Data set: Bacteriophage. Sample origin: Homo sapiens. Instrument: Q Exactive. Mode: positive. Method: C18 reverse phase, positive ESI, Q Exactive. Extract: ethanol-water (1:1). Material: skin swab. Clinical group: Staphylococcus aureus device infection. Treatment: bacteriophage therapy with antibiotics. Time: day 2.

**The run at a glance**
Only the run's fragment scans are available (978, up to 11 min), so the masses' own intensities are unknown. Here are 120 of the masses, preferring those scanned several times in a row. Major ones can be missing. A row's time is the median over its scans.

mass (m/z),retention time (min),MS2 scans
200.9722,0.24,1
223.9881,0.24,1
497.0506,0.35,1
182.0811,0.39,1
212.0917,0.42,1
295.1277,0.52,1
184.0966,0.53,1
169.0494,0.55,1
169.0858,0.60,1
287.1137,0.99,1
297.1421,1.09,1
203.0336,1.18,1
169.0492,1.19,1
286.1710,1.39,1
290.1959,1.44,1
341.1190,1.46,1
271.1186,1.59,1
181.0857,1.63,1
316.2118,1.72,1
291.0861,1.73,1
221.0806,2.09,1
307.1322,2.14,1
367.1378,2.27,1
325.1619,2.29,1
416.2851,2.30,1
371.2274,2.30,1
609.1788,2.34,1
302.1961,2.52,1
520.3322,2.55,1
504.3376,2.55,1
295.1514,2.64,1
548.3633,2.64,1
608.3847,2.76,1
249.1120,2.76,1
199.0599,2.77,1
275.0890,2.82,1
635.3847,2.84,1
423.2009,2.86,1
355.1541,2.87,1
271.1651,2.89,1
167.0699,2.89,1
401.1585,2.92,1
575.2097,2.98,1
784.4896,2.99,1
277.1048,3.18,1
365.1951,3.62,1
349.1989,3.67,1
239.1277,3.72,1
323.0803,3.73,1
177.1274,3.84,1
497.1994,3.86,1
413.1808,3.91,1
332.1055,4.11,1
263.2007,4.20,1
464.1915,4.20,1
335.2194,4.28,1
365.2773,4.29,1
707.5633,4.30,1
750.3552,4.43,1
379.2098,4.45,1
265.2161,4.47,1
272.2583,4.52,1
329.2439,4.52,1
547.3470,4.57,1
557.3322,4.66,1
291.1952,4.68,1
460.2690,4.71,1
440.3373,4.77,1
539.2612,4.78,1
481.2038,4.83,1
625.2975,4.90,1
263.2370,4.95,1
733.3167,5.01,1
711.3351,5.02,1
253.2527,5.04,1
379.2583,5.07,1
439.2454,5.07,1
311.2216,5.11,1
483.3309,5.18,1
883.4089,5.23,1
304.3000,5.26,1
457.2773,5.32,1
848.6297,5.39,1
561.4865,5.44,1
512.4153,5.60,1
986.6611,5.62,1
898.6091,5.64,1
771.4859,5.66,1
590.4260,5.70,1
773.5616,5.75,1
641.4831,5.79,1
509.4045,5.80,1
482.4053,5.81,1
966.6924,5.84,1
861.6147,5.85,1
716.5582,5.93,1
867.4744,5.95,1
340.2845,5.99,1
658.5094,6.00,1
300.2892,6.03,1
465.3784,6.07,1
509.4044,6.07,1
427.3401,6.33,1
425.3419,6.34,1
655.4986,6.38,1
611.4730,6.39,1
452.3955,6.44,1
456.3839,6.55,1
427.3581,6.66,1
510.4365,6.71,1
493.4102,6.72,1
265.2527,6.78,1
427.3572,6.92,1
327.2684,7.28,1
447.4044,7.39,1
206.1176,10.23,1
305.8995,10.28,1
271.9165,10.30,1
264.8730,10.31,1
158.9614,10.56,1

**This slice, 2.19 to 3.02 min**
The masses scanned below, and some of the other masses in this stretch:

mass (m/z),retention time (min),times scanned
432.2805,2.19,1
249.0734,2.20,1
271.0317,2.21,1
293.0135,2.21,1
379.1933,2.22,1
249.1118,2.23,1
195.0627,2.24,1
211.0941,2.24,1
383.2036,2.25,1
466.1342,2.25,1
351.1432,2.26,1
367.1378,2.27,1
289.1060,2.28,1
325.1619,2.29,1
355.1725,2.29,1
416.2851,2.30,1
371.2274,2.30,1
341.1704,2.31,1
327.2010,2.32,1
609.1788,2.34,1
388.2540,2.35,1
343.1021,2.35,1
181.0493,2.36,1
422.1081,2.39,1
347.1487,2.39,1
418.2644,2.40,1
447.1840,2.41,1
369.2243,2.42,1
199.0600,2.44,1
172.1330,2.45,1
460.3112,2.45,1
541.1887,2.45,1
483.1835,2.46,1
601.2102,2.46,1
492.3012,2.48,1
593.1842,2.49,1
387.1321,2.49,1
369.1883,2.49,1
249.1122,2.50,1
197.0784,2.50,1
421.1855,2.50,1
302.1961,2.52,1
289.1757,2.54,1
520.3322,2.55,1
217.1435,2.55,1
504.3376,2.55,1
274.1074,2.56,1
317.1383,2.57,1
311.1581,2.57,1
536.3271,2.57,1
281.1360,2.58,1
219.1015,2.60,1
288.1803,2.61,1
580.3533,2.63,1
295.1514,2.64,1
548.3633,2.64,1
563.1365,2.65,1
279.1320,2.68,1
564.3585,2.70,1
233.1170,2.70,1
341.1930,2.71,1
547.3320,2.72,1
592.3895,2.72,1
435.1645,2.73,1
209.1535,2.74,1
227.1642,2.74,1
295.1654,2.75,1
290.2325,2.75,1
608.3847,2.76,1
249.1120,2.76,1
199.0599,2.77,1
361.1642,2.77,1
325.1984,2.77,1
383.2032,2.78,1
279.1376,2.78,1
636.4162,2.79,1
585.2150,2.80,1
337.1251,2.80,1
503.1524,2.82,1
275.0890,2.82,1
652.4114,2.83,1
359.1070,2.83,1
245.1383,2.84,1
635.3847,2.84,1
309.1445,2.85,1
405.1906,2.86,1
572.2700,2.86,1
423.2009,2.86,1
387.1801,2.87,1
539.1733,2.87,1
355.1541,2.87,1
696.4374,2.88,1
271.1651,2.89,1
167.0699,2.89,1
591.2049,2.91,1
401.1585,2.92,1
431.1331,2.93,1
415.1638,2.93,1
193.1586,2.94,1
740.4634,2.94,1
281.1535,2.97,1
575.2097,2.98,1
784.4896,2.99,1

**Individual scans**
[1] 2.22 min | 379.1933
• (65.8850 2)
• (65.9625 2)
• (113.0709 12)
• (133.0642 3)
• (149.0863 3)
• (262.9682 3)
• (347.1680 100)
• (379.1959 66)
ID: Precursor loses CH4O to 347.1680. Fragments with one fitting formula: 113.0709 C5H9N2O+.

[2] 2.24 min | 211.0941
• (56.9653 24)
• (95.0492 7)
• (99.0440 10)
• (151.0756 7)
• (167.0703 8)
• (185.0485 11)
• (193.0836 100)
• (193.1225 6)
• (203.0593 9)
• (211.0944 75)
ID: Likely formula C9H16O4 ([M+Na]+, ion C9H16NaO4+). (p = 0.94).
Fragment ions:
  95.0492 C6H7O+
  99.0440 C5H7O2+ (C4H9NaO2 lost)
  151.0756 C9H11O2+
  193.0836 C9H14NaO3+ (H2O lost)
  211.0944 precursor

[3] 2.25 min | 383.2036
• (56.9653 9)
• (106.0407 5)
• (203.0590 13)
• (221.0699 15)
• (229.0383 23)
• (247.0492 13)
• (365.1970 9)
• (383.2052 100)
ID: Tentative composition C18H32NaO7+. A better scan would help confirm this.

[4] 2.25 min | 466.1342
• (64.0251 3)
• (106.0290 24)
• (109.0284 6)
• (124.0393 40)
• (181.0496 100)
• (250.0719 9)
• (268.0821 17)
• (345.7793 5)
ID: The ion is C21H24NO11+. (p = 1.00). Class: Tannins.
Fragment ions:
  106.0290 C6H4NO+
  109.0284 C6H5O2+
  124.0393 C6H6NO2+
  181.0496 C9H9O4+
  250.0719 C12H12NO5+
  268.0821 C12H14NO6+ (C9H10O5 lost)

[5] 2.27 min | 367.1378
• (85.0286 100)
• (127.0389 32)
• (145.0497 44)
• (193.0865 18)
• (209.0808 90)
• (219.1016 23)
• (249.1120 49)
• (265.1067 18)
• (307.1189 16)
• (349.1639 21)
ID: Fragments with one fitting formula: 145.0497 C6H9O4+, 127.0389 C6H7O3+, 85.0286 C4H5O2+. Ranked ion formulas (unconfirmed): C18H23O8+ 0.30.

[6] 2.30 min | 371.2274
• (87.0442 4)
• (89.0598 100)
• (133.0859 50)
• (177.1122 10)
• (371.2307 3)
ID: The ion is C16H35O9+. (p = 0.99). Class: Organooxygen compounds.
Fragment ions:
  89.0598 C4H9O2+
  133.0859 C6H13O3+
  177.1122 C8H17O4+ (C8H18O5 lost)
  371.2307 precursor

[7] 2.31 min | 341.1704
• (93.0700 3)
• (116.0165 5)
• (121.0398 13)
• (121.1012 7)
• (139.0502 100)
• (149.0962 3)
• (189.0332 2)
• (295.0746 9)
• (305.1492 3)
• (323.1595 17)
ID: C16H25N2O6+ fits the precursor's mass; [M+H]+ of C16H24N2O6. Structure not assigned.
Fragment ions:
  121.0398 C6H5N2O+
  121.1012 C9H13+
  139.0502 C6H7N2O2+
  323.1595 C16H23N2O5+ (H2O lost)

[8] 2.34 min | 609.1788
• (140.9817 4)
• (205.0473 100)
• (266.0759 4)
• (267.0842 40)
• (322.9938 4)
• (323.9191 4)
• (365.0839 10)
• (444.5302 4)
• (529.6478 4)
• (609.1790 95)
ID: Likely formula C26H34O15 ([M+Na]+, ion C26H34NaO15+). (p = 0.96). Class: Tannins.
Fragment ions:
  205.0473 C9H10NaO4+
  267.0842 C11H16NaO6+
  365.0839 C15H18NaO9+
  609.1790 precursor
Candidates for C26H34O15 [M+Na]+, with the chance of each:
  COc1cc(C(=O)OCC2OC(OC(CO)C(O)c3cc(OC)c(O)c(OC)c3)C(O)C(O)C2O)cc(OC)c1O (0.22)
  COc1cc(C(=O)OCC2OC(Oc3c(OC)cc(C(O)C(O)CO)cc3OC)C(O)C(O)C2O)cc(OC)c1O (in silico) (0.15)
  none of these (0.63)

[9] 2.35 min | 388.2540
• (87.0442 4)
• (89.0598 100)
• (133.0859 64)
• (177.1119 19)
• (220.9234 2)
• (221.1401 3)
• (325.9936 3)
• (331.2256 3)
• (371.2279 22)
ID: C16H34O9, seen as [M+NH4]+; assigned to Octaethylene glycol, OCCOCCOCCOCCOCCOCCOCCOCCO. (p = 0.91). Class: Organooxygen compounds.
Fragment ions:
  87.0442 C4H7O2+
  89.0598 C4H9O2+ (piece *CCOCCO)
  133.0859 C6H13O3+ (piece *CCOCCOCCO)
  177.1119 C8H17O4+ (piece *CCOCCOCCOCCO)
  371.2279 C16H35O9+ (NH3 lost)
Candidates for C16H34O9 [M+NH4]+, with the chance of each:
  Octaethylene glycol, OCCOCCOCCOCCOCCOCCOCCOCCO (0.91)
  none of these (0.09)

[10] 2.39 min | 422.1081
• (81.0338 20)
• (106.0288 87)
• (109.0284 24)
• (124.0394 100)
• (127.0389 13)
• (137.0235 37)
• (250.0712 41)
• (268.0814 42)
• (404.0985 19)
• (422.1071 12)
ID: The ion is C19H20NO10+. (p = 1.00).
Fragment ions:
  81.0338 C5H5O+
  106.0288 C6H4NO+
  109.0284 C6H5O2+
  124.0394 C6H6NO2+
  127.0389 C6H7O3+
  137.0235 C7H5O3+
  250.0712 C12H12NO5+ (C7H8O5 lost)
  268.0814 C12H14NO6+ (C7H6O4 lost)
  404.0985 C19H18NO9+ (H2O lost)
  422.1071 precursor

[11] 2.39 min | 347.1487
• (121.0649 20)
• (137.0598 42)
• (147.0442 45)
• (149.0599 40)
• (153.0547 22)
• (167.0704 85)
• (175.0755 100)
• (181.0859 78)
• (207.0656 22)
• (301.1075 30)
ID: The ion is C19H23O6+. (p = 1.00).
Fragment ions:
  121.0649 C8H9O+
  137.0598 C8H9O2+
  147.0442 C9H7O2+
  149.0599 C9H9O2+ (C10H14O4 lost)
  153.0547 C8H9O3+ (C11H14O3 lost)
  167.0704 C9H11O3+ (C10H12O3 lost)
  175.0755 C11H11O2+ (C8H12O4 lost)
  181.0859 C10H13O3+ (C9H10O3 lost)
  207.0656 C11H11O4+ (C8H12O2 lost)
  301.1075 C17H17O5+ (C2H6O lost)

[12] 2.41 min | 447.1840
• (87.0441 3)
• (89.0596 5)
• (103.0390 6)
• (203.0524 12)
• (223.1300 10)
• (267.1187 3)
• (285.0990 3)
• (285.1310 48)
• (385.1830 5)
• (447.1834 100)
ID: Likely formula C18H32O11 ([M+Na]+, ion C18H32NaO11+). (p = 0.98).
Fragment ions:
  87.0441 C4H7O2+
  89.0596 C4H9O2+
  103.0390 C4H7O3+
  203.0524 C6H12NaO6+
  223.1300 C11H20NaO3+
  285.1310 C12H22NaO6+ (C6H10O5 lost)
  385.1830 C17H30NaO8+ (CH2O3 lost)
  447.1834 precursor

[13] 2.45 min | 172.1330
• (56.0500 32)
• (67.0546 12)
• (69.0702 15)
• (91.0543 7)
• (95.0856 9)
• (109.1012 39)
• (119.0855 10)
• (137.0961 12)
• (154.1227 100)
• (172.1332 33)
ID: Likely formula C9H17NO2 ([M+H]+, ion C9H18NO2+). (p = 0.76).
Fragment ions:
  56.0500 C3H6N+ (C6H12O2 lost)
  67.0546 C5H7+ (C4H11NO2 lost)
  69.0702 C5H9+ (C4H9NO2 lost)
  91.0543 C7H7+
  95.0856 C7H11+ (C2H7NO2 lost)
  109.1012 C8H13+ (CH5NO2 lost)
  119.0855 C9H11+ (2 H2O + NH3 lost)
  137.0961 C9H13O+ (H2O + NH3 lost)
  154.1227 C9H16NO+ (H2O lost)
  172.1332 precursor

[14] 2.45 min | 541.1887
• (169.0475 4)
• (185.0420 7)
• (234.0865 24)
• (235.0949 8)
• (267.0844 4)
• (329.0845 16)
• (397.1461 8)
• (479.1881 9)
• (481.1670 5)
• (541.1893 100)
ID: Likely formula C23H34O13 ([M+Na]+, ion C23H34NaO13+). (p = 0.99). Class: Saccharolipids.
Fragment ions:
  169.0475 C6H10NaO4+
  185.0420 C6H10NaO5+
  234.0865 C11H15NaO4+•
  235.0949 C11H16NaO4+
  267.0844 C11H16NaO6+
  329.0845 C12H18NaO9+
  397.1461 C17H26NaO9+ (C6H8O4 lost)
  479.1881 C22H32NaO10+ (CH2O3 lost)
  481.1670 C21H30NaO11+ (C2H4O2 lost)
  541.1893 precursor
Candidates for C23H34O13 [M+Na]+, with the chance of each:
  COc1cc(CCCO)cc(OC)c1OC1OC(COC(=O)CC(C)(O)CC(=O)O)C(O)C(O)C1O (in silico) (0.21)
  none of these (0.79)

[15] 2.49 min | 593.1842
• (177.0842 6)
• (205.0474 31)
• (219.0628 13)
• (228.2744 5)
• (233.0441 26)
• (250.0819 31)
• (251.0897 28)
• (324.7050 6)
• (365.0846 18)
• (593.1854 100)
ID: Likely formula C26H34O14 ([M+Na]+, ion C26H34NaO14+). (p = 0.96).
Fragment ions:
  205.0474 C9H10NaO4+
  219.0628 C10H12NaO4+
  233.0441 C12H9O5+
  250.0819 C11H15NaO5+•
  251.0897 C11H16NaO5+
  365.0846 C15H18NaO9+
  593.1854 precursor
Candidates for C26H34O14 [M+Na]+, with the chance of each:
  COc1cc(C(=O)OCC2OC(Oc3c(OC)cc(CC(O)CO)cc3OC)C(O)C(O)C2O)cc(OC)c1O (in silico) (0.11)
  none of these (0.89)

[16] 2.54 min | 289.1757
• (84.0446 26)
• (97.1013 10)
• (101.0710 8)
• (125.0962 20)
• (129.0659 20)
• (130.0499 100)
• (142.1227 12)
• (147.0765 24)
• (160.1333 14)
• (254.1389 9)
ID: Likely formula C13H24N2O5 ([M+H]+, ion C13H25N2O5+). (p = 1.00).
Fragment ions:
  84.0446 C4H6NO+
  97.1013 C7H13+ (C6H12N2O5 lost)
  101.0710 C4H9N2O+ (C9H16O4 lost)
  125.0962 C8H13O+ (C5H12N2O4 lost)
  129.0659 C5H9N2O2+ (C8H16O3 lost)
  130.0499 C5H8NO3+ (C8H17NO2 lost)
  142.1227 C8H16NO+ (C5H9NO4 lost)
  147.0765 C5H11N2O3+ (C8H14O2 lost)
  160.1333 C8H18NO2+ (C5H7NO3 lost)
  254.1389 C13H20NO4+ (H2O + NH3 lost)
Candidates for C13H24N2O5 [M+H]+, with the chance of each:
  5-amino-2-(3-hydroxyoctanoylamino)-5-oxopentanoic acid, CCCCCC(O)CC(=O)NC(CCC(N)=O)C(=O)O (in silico) (0.20)
  none of these (0.80)

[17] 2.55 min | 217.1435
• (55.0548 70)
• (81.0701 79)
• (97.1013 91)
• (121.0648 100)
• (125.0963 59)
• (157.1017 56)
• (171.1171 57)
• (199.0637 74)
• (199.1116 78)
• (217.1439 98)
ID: Tentatively the lipid MG 8:1 (C11H20O4, [M+H]+). (p = 0.51).
Fragment ions:
  55.0548 C4H7+ (C7H14O4 lost)
  81.0701 C6H9+ (C5H12O4 lost)
  97.1013 C7H13+ (C4H8O4 lost)
  121.0648 C8H9O+
  125.0963 C8H13O+ (C3H8O3 lost)
  217.1439 precursor

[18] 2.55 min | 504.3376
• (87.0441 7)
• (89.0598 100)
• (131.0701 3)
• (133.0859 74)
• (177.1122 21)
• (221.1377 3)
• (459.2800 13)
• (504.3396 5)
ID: Tentatively CCOCCOCCOCCOCCOCCOCCOCCOCCOCCOCCO (C22H46O11, [M+NH4]+). (p = 0.64). Class: Organooxygen compounds.
Fragment ions:
  87.0441 C4H7O2+
  89.0598 C4H9O2+
  133.0859 C6H13O3+
  177.1122 C8H17O4+
  459.2800 C20H43O11+ (C2H7N lost)
  504.3396 precursor
Candidates for C22H46O11 [M+NH4]+, with the chance of each:
  CCOCCOCCOCCOCCOCCOCCOCCOCCOCCOCCO (0.64)
  OCCOCCOCCOCCOCCCCOCCOCCOCCOCCOCCO (0.03)
  none of these (0.33)

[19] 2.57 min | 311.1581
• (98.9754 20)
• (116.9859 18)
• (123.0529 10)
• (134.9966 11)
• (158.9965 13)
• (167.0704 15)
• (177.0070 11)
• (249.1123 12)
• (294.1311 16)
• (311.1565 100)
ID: Elutes with scan 16, and together they fit one molecule, C13H24N2O5, as [M+H]+ there and [M+Na]+ here. The ion is then C13H24N2NaO5+.
Fragment ions:
  123.0529 C4H8N2NaO+ (C9H16O4 lost)
  167.0704 C9H11O3+
  294.1311 C13H21NNaO5+ (NH3 lost)
  311.1565 precursor

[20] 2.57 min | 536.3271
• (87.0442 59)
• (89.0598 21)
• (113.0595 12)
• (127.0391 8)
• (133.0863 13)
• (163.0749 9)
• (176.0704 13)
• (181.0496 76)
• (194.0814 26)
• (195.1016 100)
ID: Tentative composition C22H50NO13+. A better scan would help confirm this. (p = 0.81).
Fragment ions:
  87.0442 C4H7O2+
  89.0598 C4H9O2+
  113.0595 C6H9O2+
  127.0391 C6H7O3+
  133.0863 C6H13O3+
  163.0749 C10H11O2+
  176.0704 C10H10NO2+
  181.0496 C9H9O4+
  194.0814 C10H12NO3+
  195.1016 C11H15O3+

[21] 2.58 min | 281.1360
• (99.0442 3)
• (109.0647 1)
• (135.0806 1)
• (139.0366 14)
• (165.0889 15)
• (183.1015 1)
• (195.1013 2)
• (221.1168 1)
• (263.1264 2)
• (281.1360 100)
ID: Likely formula C13H22O5 ([M+Na]+, ion C13H22NaO5+). (p = 0.71).
Fragment ions:
  99.0442 C5H7O2+ (C8H15NaO3 lost)
  109.0647 C7H9O+ (C6H13NaO4 lost)
  135.0806 C9H11O+
  139.0366 C5H8NaO3+ (C8H14O2 lost)
  165.0889 C8H14NaO2+ (C5H8O3 lost)
  183.1015 C10H15O3+ (C3H7NaO2 lost)
  195.1013 C11H15O3+
  221.1168 C13H17O3+
  263.1264 C13H20NaO4+ (H2O lost)
  281.1360 precursor

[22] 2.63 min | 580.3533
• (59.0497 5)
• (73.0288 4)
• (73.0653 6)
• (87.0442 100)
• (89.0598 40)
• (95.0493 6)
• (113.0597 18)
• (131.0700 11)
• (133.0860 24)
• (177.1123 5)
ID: Tentative composition C24H54NO14+. (p = 0.66).
Fragment ions:
  59.0497 C3H7O+
  73.0653 C4H9O+
  87.0442 C4H7O2+
  89.0598 C4H9O2+
  95.0493 C6H7O+
  113.0597 C6H9O2+
  131.0700 C6H11O3+
  133.0860 C6H13O3+
  177.1123 C8H17O4+
Candidates for C24H50O14 [M+NH4]+, with the chance of each:
  OCCOCCOCCOCCOCCOCCOCCOCCOCCOCCOCCOCCOO (0.20)
  OCCOCCOCCOCCOCCOCCOOCCOCCOCCOCCOCCOCCO (0.04)
  none of these (0.76)

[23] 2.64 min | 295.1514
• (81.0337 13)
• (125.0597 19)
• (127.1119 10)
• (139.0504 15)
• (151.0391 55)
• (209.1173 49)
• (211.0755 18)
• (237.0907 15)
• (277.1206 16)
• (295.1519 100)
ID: Tentative composition C14H24NaO5+. This ion alone may not settle the call. (p = 0.89).
Fragment ions:
  81.0337 C5H5O+
  125.0597 C7H9O2+ (C7H15NaO3 lost)
  127.1119 C8H15O+ (C6H9NaO4 lost)
  151.0391 C8H7O3+
  209.1173 C12H17O3+
  295.1519 precursor

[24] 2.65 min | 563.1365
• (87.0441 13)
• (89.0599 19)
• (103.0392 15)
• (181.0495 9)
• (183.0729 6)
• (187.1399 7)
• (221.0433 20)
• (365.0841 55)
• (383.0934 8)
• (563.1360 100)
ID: Tentatively COc1cc(C(=O)OCC2OC(Oc3c(OC)cc(C(=O)O)cc3OC)C(O)C(O)C2O)cc(OC)c1O or a related isomer (C24H28O14, [M+Na]+). (p = 0.57).
Fragment ions:
  87.0441 C4H7O2+
  89.0599 C4H9O2+
  103.0392 C4H7O3+
  181.0495 C9H9O4+
  365.0841 C15H18NaO9+ (C9H10O5 lost)
  563.1360 precursor

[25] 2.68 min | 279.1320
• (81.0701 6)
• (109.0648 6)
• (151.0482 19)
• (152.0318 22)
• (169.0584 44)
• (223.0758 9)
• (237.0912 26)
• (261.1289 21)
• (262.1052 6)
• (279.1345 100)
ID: Precursor loses NH3 to 262.1052. Fragments with one fitting formula: 109.0648 C7H9O+, 81.0701 C6H9+.

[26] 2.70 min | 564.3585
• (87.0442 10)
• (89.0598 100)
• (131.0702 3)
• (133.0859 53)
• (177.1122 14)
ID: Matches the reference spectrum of dodecaethylene glycol. Formula C24H50O13, ion [M+NH4]+, structure OCCOCCOCCOCCOCCOCCOCCOCCOCCOCCOCCOCCO.
Fragment ions:
  87.0442 C4H7O2+
  89.0598 C4H9O2+ (piece *CCOCCO)
  131.0702 C6H11O3+
  133.0859 C6H13O3+ (piece *CCOCCOCCO)
  177.1122 C8H17O4+ (piece *CCOCCOCCOCCO)

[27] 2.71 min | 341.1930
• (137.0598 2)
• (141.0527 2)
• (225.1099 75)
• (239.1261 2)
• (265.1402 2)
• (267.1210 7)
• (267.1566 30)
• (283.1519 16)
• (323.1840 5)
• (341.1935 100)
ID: Likely formula C16H30O6 ([M+Na]+, ion C16H30NaO6+). (p = 0.80).
Fragment ions:
  225.1099 C10H18NaO4+ (C6H12O2 lost)
  267.1210 C12H20NaO5+ (C4H10O lost)
  267.1566 C13H24NaO4+ (C3H6O2 lost)
  283.1519 C13H24NaO5+ (C3H6O lost)
  323.1840 C16H28NaO5+ (H2O lost)
  341.1935 precursor

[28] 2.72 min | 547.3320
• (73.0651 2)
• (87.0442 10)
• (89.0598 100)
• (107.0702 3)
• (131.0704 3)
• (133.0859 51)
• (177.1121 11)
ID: Elutes with scan 26, and the two masses fit one molecule, C24H50O13, as [M+NH4]+ there and [M+H]+ here. Tentatively dodecaethylene glycol, OCCOCCOCCOCCOCCOCCOCCOCCOCCOCCOCCOCCO (C24H50O13, [M+H]+). (p = 0.60). Class: Organooxygen compounds.
Fragment ions:
  87.0442 C4H7O2+
  89.0598 C4H9O2+
  133.0859 C6H13O3+
  177.1121 C8H17O4+
Candidates for C24H50O13 [M+H]+, with the chance of each:
  dodecaethylene glycol, OCCOCCOCCOCCOCCOCCOCCOCCOCCOCCOCCOCCO (0.60)
  none of these (0.40)

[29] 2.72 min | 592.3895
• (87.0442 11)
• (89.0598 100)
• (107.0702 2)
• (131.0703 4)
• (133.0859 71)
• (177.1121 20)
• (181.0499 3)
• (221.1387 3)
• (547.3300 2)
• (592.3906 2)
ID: Likely formula C26H54O13 ([M+NH4]+, ion C26H58NO13+). (p = 0.77).
Fragment ions:
  87.0442 C4H7O2+
  89.0598 C4H9O2+
  131.0703 C6H11O3+
  133.0859 C6H13O3+
  177.1121 C8H17O4+
  592.3906 precursor
Candidates for C26H54O13 [M+NH4]+, with the chance of each:
  CCOCCOCCOCCOCCOCCOCCOCCOCCOCCOCCOCCOCCO (0.43)
  OCCOCCOCCOCCOCCOCCCCOCCOCCOCCOCCOCCOCCO (0.05)
  none of these (0.52)

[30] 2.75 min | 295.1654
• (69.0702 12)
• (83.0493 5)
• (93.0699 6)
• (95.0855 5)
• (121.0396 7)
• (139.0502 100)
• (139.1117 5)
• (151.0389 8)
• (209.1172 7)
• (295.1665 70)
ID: Tentative composition C15H23N2O4+. A better scan would help confirm this. (p = 0.70).
Fragment ions:
  69.0702 C5H9+
  83.0493 C5H7O+
  93.0699 C7H9+
  95.0855 C7H11+
  121.0396 C6H5N2O+ (C9H18O3 lost)
  139.0502 C6H7N2O2+ (C9H16O2 lost)
  139.1117 C9H15O+ (C6H8N2O3 lost)
  151.0389 C8H7O3+ (C7H16N2O lost)
  209.1172 C12H17O3+ (C3H6N2O lost)
  295.1665 precursor

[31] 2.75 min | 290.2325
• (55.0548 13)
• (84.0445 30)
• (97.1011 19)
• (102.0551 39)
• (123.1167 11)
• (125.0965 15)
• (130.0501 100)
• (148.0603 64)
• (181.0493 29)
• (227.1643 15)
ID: Tentative composition C15H32NO4+. (p = 0.74).
Fragment ions:
  55.0548 C4H7+
  84.0445 C4H6NO+
  97.1011 C7H13+ (C8H19NO4 lost)
  102.0551 C4H8NO2+ (C11H24O2 lost)
  123.1167 C9H15+
  125.0965 C8H13O+
  130.0501 C5H8NO3+
  148.0603 C5H10NO4+ (C10H22 lost)
  227.1643 C13H23O3+

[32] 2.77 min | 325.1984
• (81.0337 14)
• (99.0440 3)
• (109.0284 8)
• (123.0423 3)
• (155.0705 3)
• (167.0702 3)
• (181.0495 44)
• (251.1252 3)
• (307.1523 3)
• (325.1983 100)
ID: Tentative composition C16H30NaO5+. A better scan would help confirm this.

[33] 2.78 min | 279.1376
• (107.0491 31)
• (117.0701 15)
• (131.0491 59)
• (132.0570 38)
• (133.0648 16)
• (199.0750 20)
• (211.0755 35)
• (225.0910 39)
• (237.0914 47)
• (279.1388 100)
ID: Likely formula C19H18O2 ([M+H]+, ion C19H19O2+). (p = 0.79).
Fragment ions:
  107.0491 C7H7O+ (C12H12O lost)
  117.0701 C9H9+ (C10H10O2 lost)
  131.0491 C9H7O+ (C10H12O lost)
  132.0570 C9H8O+•
  133.0648 C9H9O+ (C10H10O lost)
  199.0750 C13H11O2+ (C6H8 lost)
  211.0755 C14H11O2+ (C5H8 lost)
  225.0910 C15H13O2+ (C4H6 lost)
  237.0914 C16H13O2+ (C3H6 lost)
  279.1388 precursor
Candidates, with the chance of each:
  Oc1ccc2cc1Oc1ccc(cc1)CCC=CC=CC2 as [M+H]+ (0.26)
  Oc1ccc2cc1Oc1ccc(cc1)CCC=CC(O)CC2 as [M+H-H2O]+ (0.04)
  none of these (0.70)

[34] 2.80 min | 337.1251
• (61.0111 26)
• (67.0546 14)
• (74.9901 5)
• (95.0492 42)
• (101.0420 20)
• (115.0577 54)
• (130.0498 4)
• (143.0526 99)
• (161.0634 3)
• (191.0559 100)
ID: Likely formula C13H24N2O4S2 ([M+H]+, ion C13H25N2O4S2+). (p = 0.77). Class: Carboxylic acids and derivatives. This ion alone may not settle the call.
Fragment ions:
  61.0111 C2H5S+
  67.0546 C5H7+
  74.9901 C2H3OS+
  95.0492 C6H7O+
  101.0420 C5H9S+
  115.0577 C6H11S+
  143.0526 C7H11OS+ (C6H14N2O3S lost)
  191.0559 C8H15OS2+ (C5H10N2O3 lost)

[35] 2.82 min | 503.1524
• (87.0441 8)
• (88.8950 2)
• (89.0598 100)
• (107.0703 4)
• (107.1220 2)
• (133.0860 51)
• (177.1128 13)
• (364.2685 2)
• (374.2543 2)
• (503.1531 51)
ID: Fragments with one fitting formula: 133.0860 C6H13O3+, 89.0598 C4H9O2+, 87.0441 C4H7O2+. Often a marker: 133.0860 (polyethylene glycol unit), 89.0598 (polyethylene glycol unit); isomers are possible. Ranked ion formulas (unconfirmed): C23H28NaO11+ 0.48.

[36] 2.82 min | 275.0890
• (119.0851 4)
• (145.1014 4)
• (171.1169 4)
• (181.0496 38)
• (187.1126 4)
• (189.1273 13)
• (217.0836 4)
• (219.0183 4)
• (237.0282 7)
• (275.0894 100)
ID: Tentative composition C13H16NaO5+. (p = 0.53).
Fragment ions:
  119.0851 C9H11+ (C4H5NaO5 lost)
  145.1014 C11H13+ (C2H3NaO5 lost)
  181.0496 C9H9O4+ (C4H7NaO lost)
  217.0836 C11H14NaO3+ (C2H2O2 lost)
  275.0894 precursor
Candidates for C13H16O5 [M+Na]+, with the chance of each:
  CCOC(=O)C1CC(=O)C(=C(O)C2CC2)C(=O)C1 (0.07)
  (2-acetyloxy-3-phenoxypropyl) acetate, CC(=O)OCC(COc1ccccc1)OC(C)=O (0.05)
  none of these (0.88)

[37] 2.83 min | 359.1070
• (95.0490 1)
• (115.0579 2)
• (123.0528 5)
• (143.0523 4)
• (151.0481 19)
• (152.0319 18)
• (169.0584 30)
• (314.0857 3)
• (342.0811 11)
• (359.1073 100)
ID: Elutes with scan 34, and the two masses fit one molecule, C13H24N2O4S2, as [M+H]+ there and [M+Na]+ here. That would make the ion C13H24N2NaO4S2+.
Fragment ions:
  95.0490 C6H7O+
  115.0579 C6H11S+
  123.0528 C4H8N2NaO+
  143.0523 C7H11OS+
  151.0481 C5H8N2NaO2+
  152.0319 C5H7NNaO3+
  169.0584 C5H10N2NaO3+ (C8H14OS2 lost)
  314.0857 C12H21NNaO3S2+ (CH3NO lost)
  342.0811 C13H21NNaO4S2+ (NH3 lost)
  359.1073 precursor

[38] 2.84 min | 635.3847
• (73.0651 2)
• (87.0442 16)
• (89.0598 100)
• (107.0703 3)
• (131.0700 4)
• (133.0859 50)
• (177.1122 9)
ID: [M+H]+ of C28H58O15, probably HO-PEG14-OH, OCCOCCOCCOCCOCCOCCOCCOCCOCCOCCOCCOCCOCCOCCO. (p = 0.83). Class: Organooxygen compounds.
Fragment ions:
  87.0442 C4H7O2+
  89.0598 C4H9O2+ (piece *CCOCCO)
  131.0700 C6H11O3+
  133.0859 C6H13O3+ (piece *CCOCCOCCO)
  177.1122 C8H17O4+ (piece *CCOCCOCCOCCO)
Candidates for C28H58O15 [M+H]+, with the chance of each:
  HO-PEG14-OH, OCCOCCOCCOCCOCCOCCOCCOCCOCCOCCOCCOCCOCCOCCO (0.83)
  none of these (0.17)

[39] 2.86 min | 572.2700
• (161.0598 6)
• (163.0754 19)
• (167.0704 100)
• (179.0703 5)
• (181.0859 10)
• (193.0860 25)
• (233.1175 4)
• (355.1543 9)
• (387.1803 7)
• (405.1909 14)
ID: Tentatively Ssioriside, COc1cc(CC(CO)C(COC2OCC(O)C(O)C2O)Cc2cc(OC)c(O)c(OC)c2)cc(OC)c1O or a related isomer (C27H38O12, [M+NH4]+). (p = 0.69). Class: Lignan glycosides.
Fragment ions:
  161.0598 C10H9O2+
  163.0754 C10H11O2+
  167.0704 C9H11O3+
  179.0703 C10H11O3+
  181.0859 C10H13O3+
  193.0860 C11H13O3+
  233.1175 C14H17O3+
  405.1909 C22H29O7+ (C5H13NO5 lost)

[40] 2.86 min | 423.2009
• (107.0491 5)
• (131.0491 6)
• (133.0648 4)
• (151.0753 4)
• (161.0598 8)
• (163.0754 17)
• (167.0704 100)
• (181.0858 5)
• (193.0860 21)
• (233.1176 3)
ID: Tentatively 5,5'-Dimethoxysecoisolariciresinol, COc1cc(CC(CO)C(CO)Cc2cc(OC)c(O)c(OC)c2)cc(OC)c1O (C22H30O8, [M+H]+). (p = 0.56). Class: Dibenzylbutane lignans.
Fragment ions:
  107.0491 C7H7O+
  131.0491 C9H7O+
  133.0648 C9H9O+
  151.0753 C9H11O2+
  161.0598 C10H9O2+
  163.0754 C10H11O2+
  167.0704 C9H11O3+
  181.0858 C10H13O3+
  193.0860 C11H13O3+
Candidates for C22H30O8 [M+H]+, with the chance of each:
  5,5'-Dimethoxysecoisolariciresinol, COc1cc(CC(CO)C(CO)Cc2cc(OC)c(O)c(OC)c2)cc(OC)c1O (0.56)
  COc1cc(CC(O)C(O)CC(O)CCc2cc(OC)c(O)c(OC)c2)ccc1O (0.04)
  none of these (0.40)

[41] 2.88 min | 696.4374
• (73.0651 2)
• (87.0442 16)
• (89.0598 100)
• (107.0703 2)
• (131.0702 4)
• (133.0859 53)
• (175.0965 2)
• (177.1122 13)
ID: [M+NH4]+ of C30H62O16, probably HO-PEG15-OH, OCCOCCOCCOCCOCCOCCOCCOCCOCCOCCOCCOCCOCCOCCOCCO. (p = 0.89). Class: Organooxygen compounds.
Fragment ions:
  87.0442 C4H7O2+
  89.0598 C4H9O2+ (piece *CCOCCO)
  133.0859 C6H13O3+ (piece *CCOCCOCCO)
  177.1122 C8H17O4+ (piece *CCOCCOCCOCCO)
Candidates for C30H62O16 [M+NH4]+, with the chance of each:
  HO-PEG15-OH, OCCOCCOCCOCCOCCOCCOCCOCCOCCOCCOCCOCCOCCOCCOCCO (0.89)
  none of these (0.11)

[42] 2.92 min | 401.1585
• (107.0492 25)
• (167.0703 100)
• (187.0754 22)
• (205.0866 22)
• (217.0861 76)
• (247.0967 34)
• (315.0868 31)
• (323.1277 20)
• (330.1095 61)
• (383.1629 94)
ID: [M+H-H2O]+ of C22H26O8, probably syringaresinol, COc1cc(C2OCC3C(c4cc(OC)c(O)c(OC)c4)OCC23)cc(OC)c1O. (p = 0.84).
Fragment ions:
  107.0492 C7H7O+
  167.0703 C9H11O3+
  187.0754 C12H11O2+
  205.0866 C12H13O3+ (C10H12O4 lost)
  217.0861 C13H13O3+ (C9H12O4 lost)
  247.0967 C14H15O4+ (C8H10O3 lost)
  315.0868 C17H15O6+ (C5H10O lost)
  323.1277 C20H19O4+ (C2H6O3 lost)
  330.1095 C18H18O6+•
Candidates for C22H26O8 [M+H-H2O]+, with the chance of each:
  syringaresinol, COc1cc(C2OCC3C(c4cc(OC)c(O)c(OC)c4)OCC23)cc(OC)c1O (0.84)
  none of these (0.16)

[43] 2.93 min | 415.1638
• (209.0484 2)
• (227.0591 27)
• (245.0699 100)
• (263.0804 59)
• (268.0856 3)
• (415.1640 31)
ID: Ranked ion formulas (unconfirmed): C16H33O8P2+ 0.10; C21H29NaO5P+ 0.09.

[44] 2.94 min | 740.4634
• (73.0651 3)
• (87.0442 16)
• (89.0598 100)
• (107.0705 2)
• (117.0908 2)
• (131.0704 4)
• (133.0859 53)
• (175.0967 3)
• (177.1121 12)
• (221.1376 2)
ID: [M+NH4]+ of C32H66O17, probably HO-PEG16-OH, OCCOCCOCCOCCOCCOCCOCCOCCOCCOCCOCCOCCOCCOCCOCCOCCO. (p = 0.84). Class: Organooxygen compounds.
Fragment ions:
  87.0442 C4H7O2+
  89.0598 C4H9O2+ (piece *CCOCCO)
  131.0704 C6H11O3+
  133.0859 C6H13O3+ (piece *CCOCCOCCO)
  177.1121 C8H17O4+ (piece *CCOCCOCCOCCO)
Candidates for C32H66O17 [M+NH4]+, with the chance of each:
  HO-PEG16-OH, OCCOCCOCCOCCOCCOCCOCCOCCOCCOCCOCCOCCOCCOCCOCCOCCO (0.84)
  none of these (0.16)

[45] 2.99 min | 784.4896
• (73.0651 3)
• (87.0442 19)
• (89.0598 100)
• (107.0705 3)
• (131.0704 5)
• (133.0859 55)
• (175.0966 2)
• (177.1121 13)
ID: [M+NH4]+ of C34H70O18, probably HO-PEG17-OH, OCCOCCOCCOCCOCCOCCOCCOCCOCCOCCOCCOCCOCCOCCOCCOCCOCCO. (p = 0.87). Class: Organooxygen compounds.
Fragment ions:
  87.0442 C4H7O2+
  89.0598 C4H9O2+ (piece *CCOCCO)
  131.0704 C6H11O3+
  133.0859 C6H13O3+ (piece *CCOCCOCCO)
  177.1121 C8H17O4+ (piece *CCOCCOCCOCCO)
Candidates for C34H70O18 [M+NH4]+, with the chance of each:
  HO-PEG17-OH, OCCOCCOCCOCCOCCOCCOCCOCCOCCOCCOCCOCCOCCOCCOCCOCCOCCO (0.87)
  none of these (0.13)

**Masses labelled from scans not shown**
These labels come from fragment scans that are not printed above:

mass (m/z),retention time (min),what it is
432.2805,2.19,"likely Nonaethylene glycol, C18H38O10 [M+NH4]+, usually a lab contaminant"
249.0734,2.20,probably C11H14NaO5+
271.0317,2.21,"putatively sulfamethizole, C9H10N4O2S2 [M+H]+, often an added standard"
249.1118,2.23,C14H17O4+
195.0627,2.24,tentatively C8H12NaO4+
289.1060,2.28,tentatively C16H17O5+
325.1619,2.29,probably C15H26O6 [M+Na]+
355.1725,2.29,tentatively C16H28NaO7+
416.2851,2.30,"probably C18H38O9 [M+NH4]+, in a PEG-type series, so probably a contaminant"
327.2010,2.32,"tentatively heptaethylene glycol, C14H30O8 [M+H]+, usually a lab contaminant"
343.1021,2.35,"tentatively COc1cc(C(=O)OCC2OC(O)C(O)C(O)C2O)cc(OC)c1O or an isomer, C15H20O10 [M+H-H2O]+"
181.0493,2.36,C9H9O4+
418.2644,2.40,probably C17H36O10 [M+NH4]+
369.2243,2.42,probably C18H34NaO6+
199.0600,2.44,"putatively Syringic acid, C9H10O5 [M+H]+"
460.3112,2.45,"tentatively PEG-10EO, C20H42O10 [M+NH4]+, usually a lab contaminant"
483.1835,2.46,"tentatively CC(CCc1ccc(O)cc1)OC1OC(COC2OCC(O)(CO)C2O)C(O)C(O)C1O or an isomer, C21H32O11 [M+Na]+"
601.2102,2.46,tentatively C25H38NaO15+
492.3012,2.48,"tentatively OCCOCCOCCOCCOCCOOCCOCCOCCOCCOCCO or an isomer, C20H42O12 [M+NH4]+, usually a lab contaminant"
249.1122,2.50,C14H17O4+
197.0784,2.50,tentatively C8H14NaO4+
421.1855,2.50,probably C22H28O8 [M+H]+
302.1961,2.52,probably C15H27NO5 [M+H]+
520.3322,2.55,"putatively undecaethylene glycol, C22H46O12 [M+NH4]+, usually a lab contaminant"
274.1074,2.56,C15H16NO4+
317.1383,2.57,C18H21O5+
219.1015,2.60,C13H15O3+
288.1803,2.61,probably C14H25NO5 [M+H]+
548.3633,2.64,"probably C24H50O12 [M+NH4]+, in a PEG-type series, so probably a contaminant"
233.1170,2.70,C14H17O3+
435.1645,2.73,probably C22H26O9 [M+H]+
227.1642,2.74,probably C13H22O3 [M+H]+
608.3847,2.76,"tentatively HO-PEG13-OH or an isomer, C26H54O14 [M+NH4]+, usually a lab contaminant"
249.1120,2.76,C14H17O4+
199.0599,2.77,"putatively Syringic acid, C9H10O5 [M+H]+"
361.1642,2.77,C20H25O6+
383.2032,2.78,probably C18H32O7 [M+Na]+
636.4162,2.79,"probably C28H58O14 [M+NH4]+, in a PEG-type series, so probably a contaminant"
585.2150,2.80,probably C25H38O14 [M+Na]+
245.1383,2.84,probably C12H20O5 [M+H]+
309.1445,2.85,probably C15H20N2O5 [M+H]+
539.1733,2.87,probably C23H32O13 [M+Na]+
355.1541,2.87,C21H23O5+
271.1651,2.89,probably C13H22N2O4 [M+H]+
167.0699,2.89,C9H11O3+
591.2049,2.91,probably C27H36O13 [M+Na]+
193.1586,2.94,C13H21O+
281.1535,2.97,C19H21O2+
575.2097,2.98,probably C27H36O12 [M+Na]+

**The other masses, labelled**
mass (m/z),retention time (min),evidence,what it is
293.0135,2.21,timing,"probably [M+Na]+ of the molecule that gives 271.0317 (putatively sulfamethizole), often an added standard"
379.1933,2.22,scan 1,unknown
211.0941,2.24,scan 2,probably C9H16O4 [M+Na]+
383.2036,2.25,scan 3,tentatively C18H32NaO7+
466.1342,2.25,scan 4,C21H24NO11+
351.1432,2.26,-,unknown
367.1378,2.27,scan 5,unknown
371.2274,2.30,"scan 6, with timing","probably [M+H]+ of the molecule that gives 388.2540 (Octaethylene glycol), usually a lab contaminant"
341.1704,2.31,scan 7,probably C16H24N2O6 [M+H]+
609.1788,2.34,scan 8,probably C26H34O15 [M+Na]+
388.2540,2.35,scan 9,"Octaethylene glycol, C16H34O9 [M+NH4]+, usually a lab contaminant"
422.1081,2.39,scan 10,C19H20NO10+
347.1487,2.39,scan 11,C19H23O6+
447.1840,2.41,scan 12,probably C18H32O11 [M+Na]+
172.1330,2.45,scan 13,probably C9H17NO2 [M+H]+
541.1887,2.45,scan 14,probably C23H34O13 [M+Na]+
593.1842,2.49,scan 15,probably C26H34O14 [M+Na]+
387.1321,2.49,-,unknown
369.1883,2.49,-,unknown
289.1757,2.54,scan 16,probably C13H24N2O5 [M+H]+
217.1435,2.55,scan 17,"tentatively MG 8:1, C11H20O4 [M+H]+"
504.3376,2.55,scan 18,"tentatively CCOCCOCCOCCOCCOCCOCCOCCOCCOCCOCCO, C22H46O11 [M+NH4]+, usually a lab contaminant"
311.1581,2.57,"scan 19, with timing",probably [M+Na]+ of the molecule that gives 289.1757 (C13H24N2O5)
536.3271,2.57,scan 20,"tentatively C22H50NO13+, in a PEG-type series, so probably a contaminant"
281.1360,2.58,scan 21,probably C13H22O5 [M+Na]+
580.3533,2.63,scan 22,"tentatively C24H54NO14+, in a PEG-type series, so probably a contaminant"
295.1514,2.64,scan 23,tentatively C14H24NaO5+
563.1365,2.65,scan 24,"tentatively COc1cc(C(=O)OCC2OC(Oc3c(OC)cc(C(=O)O)cc3OC)C(O)C(O)C2O)cc(OC)c1O or an isomer, C24H28O14 [M+Na]+"
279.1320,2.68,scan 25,unknown
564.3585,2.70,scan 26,"putatively dodecaethylene glycol, C24H50O13 [M+NH4]+, usually a lab contaminant"
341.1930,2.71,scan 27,probably C16H30O6 [M+Na]+
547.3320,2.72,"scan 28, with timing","probably [M+H]+ of the molecule that gives 564.3585 (putatively dodecaethylene glycol), usually a lab contaminant"
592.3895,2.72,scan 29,"probably C26H54O13 [M+NH4]+, in a PEG-type series, so probably a contaminant"
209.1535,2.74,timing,probably [M+H-H2O]+ of the molecule that gives 227.1642 (C13H22O3)
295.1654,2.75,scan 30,tentatively C15H23N2O4+
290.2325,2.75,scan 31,tentatively C15H32NO4+
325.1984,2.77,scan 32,tentatively C16H30NaO5+
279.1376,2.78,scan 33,probably C19H18O2 [M+H]+
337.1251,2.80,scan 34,probably C13H24N2O4S2 [M+H]+
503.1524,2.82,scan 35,unknown
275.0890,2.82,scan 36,tentatively C13H16NaO5+
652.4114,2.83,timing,"probably [M+NH4]+ of the molecule that gives 635.3847 (likely HO-PEG14-OH), usually a lab contaminant"
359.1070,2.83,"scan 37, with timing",probably [M+Na]+ of the molecule that gives 337.1251 (C13H24N2O4S2)
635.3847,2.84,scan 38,"likely HO-PEG14-OH, C28H58O15 [M+H]+, usually a lab contaminant"
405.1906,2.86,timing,"probably [M+H-H2O]+ of the molecule that gives 423.2009 (tentatively 5,5'-Dimethoxysecoisolariciresinol)"
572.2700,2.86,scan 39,"tentatively Ssioriside or an isomer, C27H38O12 [M+NH4]+"
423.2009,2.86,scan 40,"tentatively 5,5'-Dimethoxysecoisolariciresinol, C22H30O8 [M+H]+"
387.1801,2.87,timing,"probably [M+H-2H2O]+ of the molecule that gives 423.2009 (tentatively 5,5'-Dimethoxysecoisolariciresinol)"
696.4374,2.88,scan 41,"likely HO-PEG15-OH, C30H62O16 [M+NH4]+, usually a lab contaminant"
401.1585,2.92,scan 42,"likely syringaresinol, C22H26O8 [M+H-H2O]+"
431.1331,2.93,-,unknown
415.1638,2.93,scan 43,unknown
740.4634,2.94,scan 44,"likely HO-PEG16-OH, C32H66O17 [M+NH4]+, usually a lab contaminant"
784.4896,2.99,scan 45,"likely HO-PEG17-OH, C34H70O18 [M+NH4]+, usually a lab contaminant"

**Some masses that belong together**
- At 2.21 min, 2 masses probably come from one molecule, putatively sulfamethizole (C9H10N4O2S2), often an added standard: 271.0317 [M+H]+ and 293.0135 [M+Na]+.
- At 2.35 min, 2 masses probably come from one molecule, Octaethylene glycol (C16H34O9), usually a lab contaminant: 388.2540 [M+NH4]+ and 371.2274 [M+H]+.
- At 2.54 min, 2 masses probably come from one molecule, C13H24N2O5: 289.1757 [M+H]+ and 311.1581 [M+Na]+.
- At 2.70 min, 2 masses probably come from one molecule, putatively dodecaethylene glycol (C24H50O13), usually a lab contaminant: 564.3585 [M+NH4]+ and 547.3320 [M+H]+.
- At 2.74 min, 2 masses probably come from one molecule, C13H22O3: 227.1642 [M+H]+ and 209.1535 [M+H-H2O]+.
- At 2.80 min, 2 masses probably come from one molecule, C13H24N2O4S2: 337.1251 [M+H]+ and 359.1070 [M+Na]+.
- At 2.84 min, 2 masses probably come from one molecule, likely HO-PEG14-OH (C28H58O15), usually a lab contaminant: 635.3847 [M+H]+ and 652.4114 [M+NH4]+.
- At 2.86 min, 3 masses probably come from one molecule, tentatively 5,5'-Dimethoxysecoisolariciresinol (C22H30O8): 423.2009 [M+H]+, 405.1906 [M+H-H2O]+ and 387.1801 [M+H-2H2O]+.